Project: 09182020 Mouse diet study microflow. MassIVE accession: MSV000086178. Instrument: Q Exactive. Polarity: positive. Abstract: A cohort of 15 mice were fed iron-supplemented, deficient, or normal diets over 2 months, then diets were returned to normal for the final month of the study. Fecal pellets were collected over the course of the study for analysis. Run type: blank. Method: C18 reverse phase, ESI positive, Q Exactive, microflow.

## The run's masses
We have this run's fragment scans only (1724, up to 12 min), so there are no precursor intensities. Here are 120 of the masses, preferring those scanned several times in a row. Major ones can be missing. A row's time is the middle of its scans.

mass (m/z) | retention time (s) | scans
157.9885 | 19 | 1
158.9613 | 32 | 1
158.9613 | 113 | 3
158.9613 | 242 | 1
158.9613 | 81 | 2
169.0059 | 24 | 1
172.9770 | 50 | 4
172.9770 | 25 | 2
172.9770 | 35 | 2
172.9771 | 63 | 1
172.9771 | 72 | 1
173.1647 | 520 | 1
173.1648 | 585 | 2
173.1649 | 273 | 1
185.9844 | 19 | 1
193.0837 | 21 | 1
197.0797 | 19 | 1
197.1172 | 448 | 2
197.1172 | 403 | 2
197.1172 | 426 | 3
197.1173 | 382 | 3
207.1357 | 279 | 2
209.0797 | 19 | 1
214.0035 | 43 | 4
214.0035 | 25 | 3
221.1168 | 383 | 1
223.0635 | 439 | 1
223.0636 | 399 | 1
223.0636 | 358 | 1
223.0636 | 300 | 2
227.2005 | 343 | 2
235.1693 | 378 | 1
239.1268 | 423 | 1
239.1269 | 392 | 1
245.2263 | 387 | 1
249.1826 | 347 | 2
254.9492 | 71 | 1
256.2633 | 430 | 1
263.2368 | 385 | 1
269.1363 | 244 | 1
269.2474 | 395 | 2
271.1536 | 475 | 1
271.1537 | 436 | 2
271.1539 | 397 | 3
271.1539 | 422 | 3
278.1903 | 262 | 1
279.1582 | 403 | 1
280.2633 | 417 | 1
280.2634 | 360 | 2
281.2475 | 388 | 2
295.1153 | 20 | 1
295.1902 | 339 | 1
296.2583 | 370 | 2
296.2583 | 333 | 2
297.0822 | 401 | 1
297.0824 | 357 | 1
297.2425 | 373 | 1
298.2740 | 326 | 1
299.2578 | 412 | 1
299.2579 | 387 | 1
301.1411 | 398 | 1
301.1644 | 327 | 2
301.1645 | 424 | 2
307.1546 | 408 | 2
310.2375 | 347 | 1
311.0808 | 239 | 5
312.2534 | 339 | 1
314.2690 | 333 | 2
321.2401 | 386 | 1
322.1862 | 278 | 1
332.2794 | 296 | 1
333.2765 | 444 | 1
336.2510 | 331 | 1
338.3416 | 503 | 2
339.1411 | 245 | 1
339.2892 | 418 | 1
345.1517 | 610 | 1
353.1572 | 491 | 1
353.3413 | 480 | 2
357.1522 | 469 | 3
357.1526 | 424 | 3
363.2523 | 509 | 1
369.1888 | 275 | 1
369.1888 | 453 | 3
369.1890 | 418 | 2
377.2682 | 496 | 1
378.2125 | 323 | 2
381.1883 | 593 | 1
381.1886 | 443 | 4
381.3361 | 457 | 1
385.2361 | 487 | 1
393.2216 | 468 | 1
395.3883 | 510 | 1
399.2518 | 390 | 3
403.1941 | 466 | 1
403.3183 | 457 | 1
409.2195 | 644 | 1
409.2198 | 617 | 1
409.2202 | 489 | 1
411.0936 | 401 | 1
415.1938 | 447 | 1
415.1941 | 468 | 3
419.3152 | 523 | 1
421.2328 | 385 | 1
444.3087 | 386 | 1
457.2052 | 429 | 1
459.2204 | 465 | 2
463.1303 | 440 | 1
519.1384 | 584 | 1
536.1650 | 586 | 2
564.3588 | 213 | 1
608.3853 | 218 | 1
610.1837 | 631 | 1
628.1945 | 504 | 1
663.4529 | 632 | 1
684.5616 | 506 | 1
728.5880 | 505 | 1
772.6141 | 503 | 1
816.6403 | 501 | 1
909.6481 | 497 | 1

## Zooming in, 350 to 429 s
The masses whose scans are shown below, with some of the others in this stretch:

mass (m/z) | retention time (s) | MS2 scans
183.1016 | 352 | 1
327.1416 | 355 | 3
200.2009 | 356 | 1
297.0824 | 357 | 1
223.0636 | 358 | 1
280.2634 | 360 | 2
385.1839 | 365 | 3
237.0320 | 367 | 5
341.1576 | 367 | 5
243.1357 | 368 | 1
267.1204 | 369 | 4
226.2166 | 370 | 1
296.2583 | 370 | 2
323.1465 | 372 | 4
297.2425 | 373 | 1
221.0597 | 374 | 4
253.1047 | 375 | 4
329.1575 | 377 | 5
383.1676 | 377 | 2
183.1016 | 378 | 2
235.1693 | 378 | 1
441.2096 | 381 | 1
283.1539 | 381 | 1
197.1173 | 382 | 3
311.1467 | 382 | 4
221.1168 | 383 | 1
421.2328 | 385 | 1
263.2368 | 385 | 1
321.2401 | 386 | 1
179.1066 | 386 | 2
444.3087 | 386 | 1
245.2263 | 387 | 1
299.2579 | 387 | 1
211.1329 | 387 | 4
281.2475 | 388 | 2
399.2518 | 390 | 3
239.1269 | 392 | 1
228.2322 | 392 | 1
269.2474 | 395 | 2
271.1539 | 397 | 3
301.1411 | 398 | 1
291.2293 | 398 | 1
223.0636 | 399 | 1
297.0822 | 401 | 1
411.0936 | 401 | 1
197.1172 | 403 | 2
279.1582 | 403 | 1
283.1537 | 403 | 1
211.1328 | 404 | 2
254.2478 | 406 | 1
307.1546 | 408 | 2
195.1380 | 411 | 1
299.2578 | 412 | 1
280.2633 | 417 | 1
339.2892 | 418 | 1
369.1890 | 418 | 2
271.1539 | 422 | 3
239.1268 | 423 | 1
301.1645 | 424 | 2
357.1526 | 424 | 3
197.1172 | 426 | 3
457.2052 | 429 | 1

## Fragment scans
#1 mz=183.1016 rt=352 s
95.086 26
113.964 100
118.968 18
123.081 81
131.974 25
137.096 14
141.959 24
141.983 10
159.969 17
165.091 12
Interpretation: Ion C10H15O3+, likely [M+H]+ of C10H14O3; structure open. Much of the strong signal is not assigned to this ion.

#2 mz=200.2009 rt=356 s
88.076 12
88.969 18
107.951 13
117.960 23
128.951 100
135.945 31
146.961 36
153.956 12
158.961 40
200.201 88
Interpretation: Best ion formula, uncertain: C12H26NO+. Much of the strong signal is not assigned to this ion.

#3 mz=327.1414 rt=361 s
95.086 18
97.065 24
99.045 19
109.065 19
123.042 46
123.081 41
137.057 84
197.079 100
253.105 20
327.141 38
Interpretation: Ion C14H24NaO7+, likely [M+Na]+ of C14H24O7; structure open. Confidence 0.74.
Assigned peaks:
327.141: C14H24NaO7+ precursor
253.105: C11H18NaO5+ loss of C3H6O2
197.079: C8H14NaO4+
109.065: C7H9O+
99.045: C5H7O2+
97.065: C6H9O+
95.086: C7H11+

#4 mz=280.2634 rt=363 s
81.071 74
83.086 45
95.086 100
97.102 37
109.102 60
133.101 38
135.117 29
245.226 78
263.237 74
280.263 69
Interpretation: Likely the lipid FA 18:2 amide (C18H33NO, [M+H]+). Confidence 0.78.
Assigned peaks:
280.263: C18H34NO+ precursor
263.237: C18H31O+ loss of NH3
245.226: C18H29+ loss of H2O + NH3
135.117: C10H15+
133.101: C10H13+
109.102: C8H13+
97.102: C7H13+
95.086: C7H11+
83.086: C6H11+
81.071: C6H9+

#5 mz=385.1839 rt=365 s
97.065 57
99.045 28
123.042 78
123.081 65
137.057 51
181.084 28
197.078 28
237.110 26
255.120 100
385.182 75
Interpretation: Low-mass fragments fit 99.045 C5H7O2+, 97.065 C6H9O+. Formula candidates: C17H30NaO8+ 0.18. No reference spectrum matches.

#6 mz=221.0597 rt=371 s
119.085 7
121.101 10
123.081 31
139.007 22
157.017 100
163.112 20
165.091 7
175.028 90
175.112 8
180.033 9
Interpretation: No formula scored well. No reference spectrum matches.

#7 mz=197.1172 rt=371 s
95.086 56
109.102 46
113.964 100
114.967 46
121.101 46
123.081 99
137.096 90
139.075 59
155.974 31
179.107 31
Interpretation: Ion formula C11H17O3+; adduct and structure open. Confidence 1.00.
Assigned peaks:
179.107: C11H15O2+ loss of H2O
139.075: C8H11O2+ loss of C3H6O
109.102: C8H13+ loss of C3H4O3
95.086: C7H11+

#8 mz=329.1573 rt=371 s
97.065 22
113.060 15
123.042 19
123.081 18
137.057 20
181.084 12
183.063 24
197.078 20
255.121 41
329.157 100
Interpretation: Best ion formula, uncertain: C14H26NaO7+. Another ion of the same compound would help confirm this. Confidence 0.85.
Assigned peaks:
329.157: C14H26NaO7+ precursor
255.121: C11H20NaO5+ loss of C3H6O2
197.078: C8H14NaO4+
183.063: C7H12NaO4+
181.084: C8H14NaO3+
113.060: C6H9O2+
97.065: C6H9O+

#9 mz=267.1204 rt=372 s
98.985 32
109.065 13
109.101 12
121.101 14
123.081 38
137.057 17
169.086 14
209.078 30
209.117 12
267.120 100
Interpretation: Ion C12H20NaO5+, likely [M+Na]+ of C12H20O5; structure open. A better scan would help confirm this. Confidence 0.76.
Assigned peaks:
267.120: C12H20NaO5+ precursor
209.117: C12H17O3+
209.078: C9H14NaO4+ loss of C3H6O
169.086: C9H13O3+ loss of C3H7NaO2
109.101: C8H13+
109.065: C7H9O+

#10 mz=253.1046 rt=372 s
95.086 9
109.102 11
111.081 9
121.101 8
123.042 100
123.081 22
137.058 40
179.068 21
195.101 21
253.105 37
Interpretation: Best ion formula, uncertain: C11H18NaO5+. Confidence 0.56.
Assigned peaks:
253.105: C11H18NaO5+ precursor
179.068: C8H12NaO3+ loss of C3H6O2
111.081: C7H11O+
109.102: C8H13+
95.086: C7H11+

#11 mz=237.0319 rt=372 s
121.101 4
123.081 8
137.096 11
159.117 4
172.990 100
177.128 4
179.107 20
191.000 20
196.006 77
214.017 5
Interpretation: Likely iron adduct ion: FeC9H13N2O2+. Confidence 0.55.

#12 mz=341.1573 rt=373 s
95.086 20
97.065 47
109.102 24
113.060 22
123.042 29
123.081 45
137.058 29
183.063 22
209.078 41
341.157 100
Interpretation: Ion C15H26NaO7+, likely [M+Na]+ of C15H26O7; structure open. Confidence 0.75.
Assigned peaks:
341.157: C15H26NaO7+ precursor
209.078: C9H14NaO4+
183.063: C7H12NaO4+
113.060: C6H9O2+
109.102: C8H13+
97.065: C6H9O+
95.086: C7H11+

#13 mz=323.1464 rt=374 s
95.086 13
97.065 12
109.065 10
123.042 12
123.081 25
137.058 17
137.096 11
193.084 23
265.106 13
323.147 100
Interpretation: Ion C15H24NaO6+, likely [M+Na]+ of C15H24O6; structure open. Confidence 0.89.
Assigned peaks:
323.147: C15H24NaO6+ precursor
265.106: C12H18NaO5+ loss of C3H6O
193.084: C9H14NaO3+
109.065: C7H9O+
97.065: C6H9O+
95.086: C7H11+

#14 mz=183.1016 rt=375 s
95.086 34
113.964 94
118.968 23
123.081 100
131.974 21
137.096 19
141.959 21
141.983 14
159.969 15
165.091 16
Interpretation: Ion C10H15O3+, likely [M+H]+ of C10H14O3; structure open. Confidence 0.79.
Assigned peaks:
165.091: C10H13O2+ loss of H2O
95.086: C7H11+ loss of C3H4O3

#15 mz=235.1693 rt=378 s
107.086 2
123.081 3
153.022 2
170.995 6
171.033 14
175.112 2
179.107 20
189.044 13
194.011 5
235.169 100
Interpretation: Ion C15H23O2+, likely [M+H]+ of C15H22O2; structure open.

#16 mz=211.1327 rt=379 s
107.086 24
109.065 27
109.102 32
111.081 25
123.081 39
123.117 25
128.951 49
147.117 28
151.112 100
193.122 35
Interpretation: Ion C12H19O3+, likely [M+H]+ of C12H18O3; structure open. A better scan would help confirm this. Confidence 0.80.
Assigned peaks:
193.122: C12H17O2+ loss of H2O
151.112: C10H15O+ loss of C2H4O2
147.117: C11H15+ loss of CH2O2 + H2O
111.081: C7H11O+
109.102: C8H13+
109.065: C7H9O+
107.086: C8H11+

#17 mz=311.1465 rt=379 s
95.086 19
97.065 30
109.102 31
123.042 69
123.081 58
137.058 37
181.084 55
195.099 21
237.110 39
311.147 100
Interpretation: Best ion formula, uncertain: C14H24NaO6+. Confidence 0.71.
Assigned peaks:
311.147: C14H24NaO6+ precursor
237.110: C11H18NaO4+ loss of C3H6O2
195.099: C9H16NaO3+
181.084: C8H14NaO3+
109.102: C8H13+
97.065: C6H9O+
95.086: C7H11+

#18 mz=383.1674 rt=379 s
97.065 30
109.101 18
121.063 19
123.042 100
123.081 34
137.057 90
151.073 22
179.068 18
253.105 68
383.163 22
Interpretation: Best ion formula, uncertain: C17H28NaO8+. Confidence 0.76.
Assigned peaks:
253.105: C11H18NaO5+
179.068: C8H12NaO3+
151.073: C7H12NaO2+
121.063: C6H10NaO+
109.101: C8H13+
97.065: C6H9O+

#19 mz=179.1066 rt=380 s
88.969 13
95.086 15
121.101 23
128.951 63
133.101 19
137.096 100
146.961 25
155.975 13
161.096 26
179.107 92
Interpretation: Ion C11H15O2+, likely [M+H]+ of C11H14O2; structure open. Confidence 0.77.
Assigned peaks:
179.107: C11H15O2+ precursor
161.096: C11H13O+ loss of H2O
133.101: C10H13+ loss of CH2O2
95.086: C7H11+ loss of C4H4O2

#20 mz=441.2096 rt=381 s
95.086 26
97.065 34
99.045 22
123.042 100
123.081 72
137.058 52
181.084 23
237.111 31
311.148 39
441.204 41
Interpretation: Ion C20H34NaO9+, likely [M+Na]+ of C20H34O9; structure open. Confidence 0.78.
Assigned peaks:
311.148: C14H24NaO6+
237.111: C11H18NaO4+
181.084: C8H14NaO3+
99.045: C5H7O2+
97.065: C6H9O+
95.086: C7H11+

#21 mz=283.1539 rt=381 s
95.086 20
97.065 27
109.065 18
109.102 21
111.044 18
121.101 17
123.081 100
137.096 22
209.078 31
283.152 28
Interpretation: Ion C15H23O5+, likely [M+H]+ of C15H22O5; structure open. Confidence 0.77.
Assigned peaks:
283.152: C15H23O5+ precursor
111.044: C6H7O2+
109.102: C8H13+
109.065: C7H9O+
97.065: C6H9O+
95.086: C7H11+
Chance of each structure for C15H22O5 [M+H]+:
artemisinin, CC1CCC2C(C)C(=O)OC3OC4(C)CCC1C32OO4 (35%)
CC(C=CC1(O)C2(C)COC1(C)CC(O)C2)=CC(=O)O (9%)
CC1CCC23OOC(C)(O2)C2OC3(C1)C(C)C(=O)C2C (5%)
other (51%)

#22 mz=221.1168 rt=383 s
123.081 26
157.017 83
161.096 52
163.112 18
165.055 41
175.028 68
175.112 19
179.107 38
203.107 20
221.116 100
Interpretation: Mass differences fit H2O to 203.107, C2H2O to 179.107, C4H8 to 165.055, C2H4O2 to 161.096. No formula scored well. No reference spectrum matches.

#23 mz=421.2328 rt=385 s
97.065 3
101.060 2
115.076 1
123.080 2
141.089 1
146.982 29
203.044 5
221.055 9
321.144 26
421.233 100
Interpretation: Ion C18H39NaO7P+, likely [M+Na]+ of C18H39O7P; structure open. Confidence 0.98. Likely class: Organic phosphoric acids and derivatives.
Assigned peaks:
421.233: C18H39NaO7P+ precursor
321.144: C12H27NaO6P+
221.055: C6H15NaO5P+
203.044: C6H13NaO4P+
146.982: C2H5NaO4P+
141.089: C6H14NaO2+
101.060: C5H9O2+
97.065: C6H9O+
Chance of each structure for C18H39O7P [M+Na]+:
Tri(butoxyethyl)phosphate, CCCCOCCOP(=O)(OCCOCCCC)OCCOCCCC (17%)
other (83%)

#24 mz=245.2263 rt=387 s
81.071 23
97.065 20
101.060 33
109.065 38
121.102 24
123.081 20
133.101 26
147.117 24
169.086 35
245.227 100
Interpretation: Ion formula C18H29+; adduct and structure open. Confidence 0.91.
Assigned peaks:
245.227: C18H29+ precursor
147.117: C11H15+ loss of C7H14
133.101: C10H13+
81.071: C6H9+

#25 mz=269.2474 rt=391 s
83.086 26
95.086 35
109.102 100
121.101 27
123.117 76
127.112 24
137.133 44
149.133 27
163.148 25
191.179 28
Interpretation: Ion C17H33O2+, likely [M+H]+ of C17H32O2; structure open. Confidence 0.78.
Assigned peaks:
191.179: C14H23+
137.133: C10H17+
127.112: C8H15O+
109.102: C8H13+
95.086: C7H11+
83.086: C6H11+

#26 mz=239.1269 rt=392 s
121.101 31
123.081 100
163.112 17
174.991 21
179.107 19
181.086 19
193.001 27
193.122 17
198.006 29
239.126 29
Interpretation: Ion C13H19O4+, likely [M+H]+ of C13H18O4; structure open. Confidence 0.82.
Assigned peaks:
239.126: C13H19O4+ precursor
193.122: C12H17O2+ loss of CH2O2
179.107: C11H15O2+ loss of C2H4O2
163.112: C11H15O+ loss of C2H4O3

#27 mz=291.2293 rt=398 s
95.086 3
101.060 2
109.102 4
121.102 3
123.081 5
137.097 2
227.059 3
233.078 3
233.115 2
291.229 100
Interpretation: Appears at about the same time as scan 25, and the two masses fit one molecule, C17H32O2, as [M+H]+ there and [M+Na]+ here. The ion is then C17H32NaO2+.
Assigned peaks:
291.229: C17H32NaO2+ precursor
109.102: C8H13+
101.060: C5H9O2+
95.086: C7H11+

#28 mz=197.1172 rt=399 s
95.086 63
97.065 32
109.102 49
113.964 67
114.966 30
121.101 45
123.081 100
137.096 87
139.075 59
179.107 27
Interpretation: Ion formula C11H17O3+; adduct and structure open. Confidence 1.00.
Assigned peaks:
179.107: C11H15O2+ loss of H2O
139.075: C8H11O2+ loss of C3H6O
109.102: C8H13+ loss of C3H4O3
97.065: C6H9O+
95.086: C7H11+

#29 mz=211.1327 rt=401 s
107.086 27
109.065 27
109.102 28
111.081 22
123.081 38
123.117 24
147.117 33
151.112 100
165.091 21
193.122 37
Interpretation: Ion C12H19O3+, likely [M+H]+ of C12H18O3; structure open. Confidence 0.83.
Assigned peaks:
193.122: C12H17O2+ loss of H2O
165.091: C10H13O2+ loss of C2H6O
151.112: C10H15O+ loss of C2H4O2
147.117: C11H15+ loss of CH2O2 + H2O
111.081: C7H11O+
109.102: C8H13+
109.065: C7H9O+
107.086: C8H11+

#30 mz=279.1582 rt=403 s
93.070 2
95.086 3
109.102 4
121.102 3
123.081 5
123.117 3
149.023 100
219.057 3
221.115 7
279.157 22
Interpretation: Level 3: C16H22O4 | [M+H]+ | Dibutyl phthalate or isomer | C(=O)(OCCCC)c1ccccc1C(=O)OCCCC.
Assigned peaks:
279.157: C16H23O4+ precursor
149.023: C8H5O3+
109.102: C8H13+
95.086: C7H11+
93.070: C7H9+

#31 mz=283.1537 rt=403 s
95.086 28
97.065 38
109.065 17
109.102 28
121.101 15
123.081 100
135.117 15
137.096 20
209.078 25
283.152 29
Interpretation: Ion C15H23O5+, likely [M+H]+ of C15H22O5; structure open. Confidence 0.77.
Assigned peaks:
283.152: C15H23O5+ precursor
135.117: C10H15+
109.102: C8H13+
109.065: C7H9O+
97.065: C6H9O+
95.086: C7H11+
Chance of each structure for C15H22O5 [M+H]+:
artemisinin, CC1CCC2C(C)C(=O)OC3OC4(C)CCC1C32OO4 (35%)
CC(C=CC1(O)C2(C)COC1(C)CC(O)C2)=CC(=O)O (9%)
CC1CCC23OOC(C)(O2)C2OC3(C1)C(C)C(=O)C2C (5%)
other (51%)

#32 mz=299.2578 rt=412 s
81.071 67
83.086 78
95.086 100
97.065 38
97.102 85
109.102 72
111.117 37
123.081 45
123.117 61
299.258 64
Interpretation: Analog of FA 18:2; mass difference +18.0106, +H2O. Ion formula C18H35O3+. The formula is firmer than the structure.
Assigned peaks:
299.258: C18H35O3+ precursor
111.117: C8H15+
109.102: C8H13+
97.102: C7H13+
97.065: C6H9O+
95.086: C7H11+
83.086: C6H11+
81.071: C6H9+

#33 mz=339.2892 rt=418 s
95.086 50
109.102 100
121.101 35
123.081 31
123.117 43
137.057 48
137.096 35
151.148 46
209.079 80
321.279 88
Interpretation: Ion formula C21H39O3+; adduct and structure open. Confidence 0.99.
Assigned peaks:
321.279: C21H37O2+ loss of H2O
151.148: C11H19+
109.102: C8H13+
95.086: C7H11+

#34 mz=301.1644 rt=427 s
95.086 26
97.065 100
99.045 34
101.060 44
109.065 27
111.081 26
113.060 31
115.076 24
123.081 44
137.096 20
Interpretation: Ion formula C15H25O6+; adduct and structure open. Confidence 0.92.
Assigned peaks:
115.076: C6H11O2+
113.060: C6H9O2+
111.081: C7H11O+
109.065: C7H9O+
101.060: C5H9O2+
99.045: C5H7O2+
97.065: C6H9O+
95.086: C7H11+

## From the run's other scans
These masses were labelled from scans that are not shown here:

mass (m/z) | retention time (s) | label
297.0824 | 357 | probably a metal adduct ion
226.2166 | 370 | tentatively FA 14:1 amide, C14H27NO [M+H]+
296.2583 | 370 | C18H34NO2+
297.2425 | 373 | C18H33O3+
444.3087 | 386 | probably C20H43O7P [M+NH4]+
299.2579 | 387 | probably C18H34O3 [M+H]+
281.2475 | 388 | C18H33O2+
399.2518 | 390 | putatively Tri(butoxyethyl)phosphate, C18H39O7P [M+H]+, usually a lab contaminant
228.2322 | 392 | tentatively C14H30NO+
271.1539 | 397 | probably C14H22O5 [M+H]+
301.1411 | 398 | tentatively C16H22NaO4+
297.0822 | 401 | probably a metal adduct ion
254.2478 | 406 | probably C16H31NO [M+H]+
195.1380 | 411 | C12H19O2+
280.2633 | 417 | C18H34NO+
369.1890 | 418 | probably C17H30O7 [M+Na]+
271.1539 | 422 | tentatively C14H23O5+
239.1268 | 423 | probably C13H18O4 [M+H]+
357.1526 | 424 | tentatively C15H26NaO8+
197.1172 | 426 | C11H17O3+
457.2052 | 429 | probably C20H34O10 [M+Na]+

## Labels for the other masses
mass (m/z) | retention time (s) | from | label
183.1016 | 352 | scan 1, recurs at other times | probably C10H14O3 [M+H]+ (the spectrum may be mixed) (perhaps background, or a peak's tail)
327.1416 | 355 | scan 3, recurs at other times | probably C14H24O7 [M+Na]+ (perhaps background, or a peak's tail)
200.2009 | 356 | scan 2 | tentatively C12H26NO+ (the spectrum may be mixed)
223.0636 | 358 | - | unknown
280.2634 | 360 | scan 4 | likely FA 18:2 amide, C18H33NO [M+H]+
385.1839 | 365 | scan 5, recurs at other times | unknown (perhaps background, or a peak's tail)
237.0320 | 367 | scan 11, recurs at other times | probably an iron adduct ion (perhaps background, or a peak's tail)
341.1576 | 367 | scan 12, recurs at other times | probably C15H26O7 [M+Na]+ (perhaps background, or a peak's tail)
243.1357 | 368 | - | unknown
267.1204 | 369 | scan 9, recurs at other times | probably C12H20O5 [M+Na]+ (perhaps background, or a peak's tail)
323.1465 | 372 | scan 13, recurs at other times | probably C15H24O6 [M+Na]+ (perhaps background, or a peak's tail)
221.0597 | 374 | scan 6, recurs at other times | unknown (perhaps background, or a peak's tail)
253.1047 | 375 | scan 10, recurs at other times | tentatively C11H18NaO5+ (perhaps background, or a peak's tail)
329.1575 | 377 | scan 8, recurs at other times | tentatively C14H26NaO7+ (perhaps background, or a peak's tail)
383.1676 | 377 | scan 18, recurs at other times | tentatively C17H28NaO8+ (perhaps background, or a peak's tail)
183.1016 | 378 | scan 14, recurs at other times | probably C10H14O3 [M+H]+ (perhaps background, or a peak's tail)
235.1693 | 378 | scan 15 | probably C15H22O2 [M+H]+
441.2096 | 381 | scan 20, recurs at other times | probably C20H34O9 [M+Na]+ (perhaps background, or a peak's tail)
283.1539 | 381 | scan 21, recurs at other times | probably C15H22O5 [M+H]+ (perhaps background, or a peak's tail)
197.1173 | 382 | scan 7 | C11H17O3+
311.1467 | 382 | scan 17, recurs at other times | tentatively C14H24NaO6+ (perhaps background, or a peak's tail)
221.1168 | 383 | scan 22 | unknown
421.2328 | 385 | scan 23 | probably C18H39O7P [M+Na]+
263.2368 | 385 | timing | probably [M+H-2H2O]+ of the molecule that gives 299.2579 (C18H34O3)
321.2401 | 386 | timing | probably [M+Na]+ of the molecule that gives 299.2579 (C18H34O3)
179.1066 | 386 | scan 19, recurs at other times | probably C11H14O2 [M+H]+ (perhaps background, or a peak's tail)
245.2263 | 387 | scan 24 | C18H29+
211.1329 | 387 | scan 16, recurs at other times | probably C12H18O3 [M+H]+ (perhaps background, or a peak's tail)
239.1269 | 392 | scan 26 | probably C13H18O4 [M+H]+
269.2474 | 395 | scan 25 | probably C17H32O2 [M+H]+
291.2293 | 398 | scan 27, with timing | probably [M+Na]+ of the molecule that gives 269.2474 (C17H32O2)
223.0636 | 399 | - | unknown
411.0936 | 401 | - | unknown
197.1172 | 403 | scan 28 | C11H17O3+
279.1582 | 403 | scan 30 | tentatively Dibutyl phthalate or an isomer, C16H22O4 [M+H]+, usually a lab contaminant
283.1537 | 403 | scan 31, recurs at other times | probably C15H22O5 [M+H]+ (perhaps background, or a peak's tail)
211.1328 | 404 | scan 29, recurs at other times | probably C12H18O3 [M+H]+ (perhaps background, or a peak's tail)
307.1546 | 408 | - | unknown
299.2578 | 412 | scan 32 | C18H35O3+
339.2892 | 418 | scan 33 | C21H39O3+
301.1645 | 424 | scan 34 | C15H25O6+

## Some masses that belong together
- At 387 s, 3 masses probably come from one molecule, C18H34O3: 299.2579 [M+H]+, 321.2401 [M+Na]+ and 263.2368 [M+H-2H2O]+.
- At 395 s, 2 masses probably come from one molecule, C17H32O2: 269.2474 [M+H]+ and 291.2293 [M+Na]+.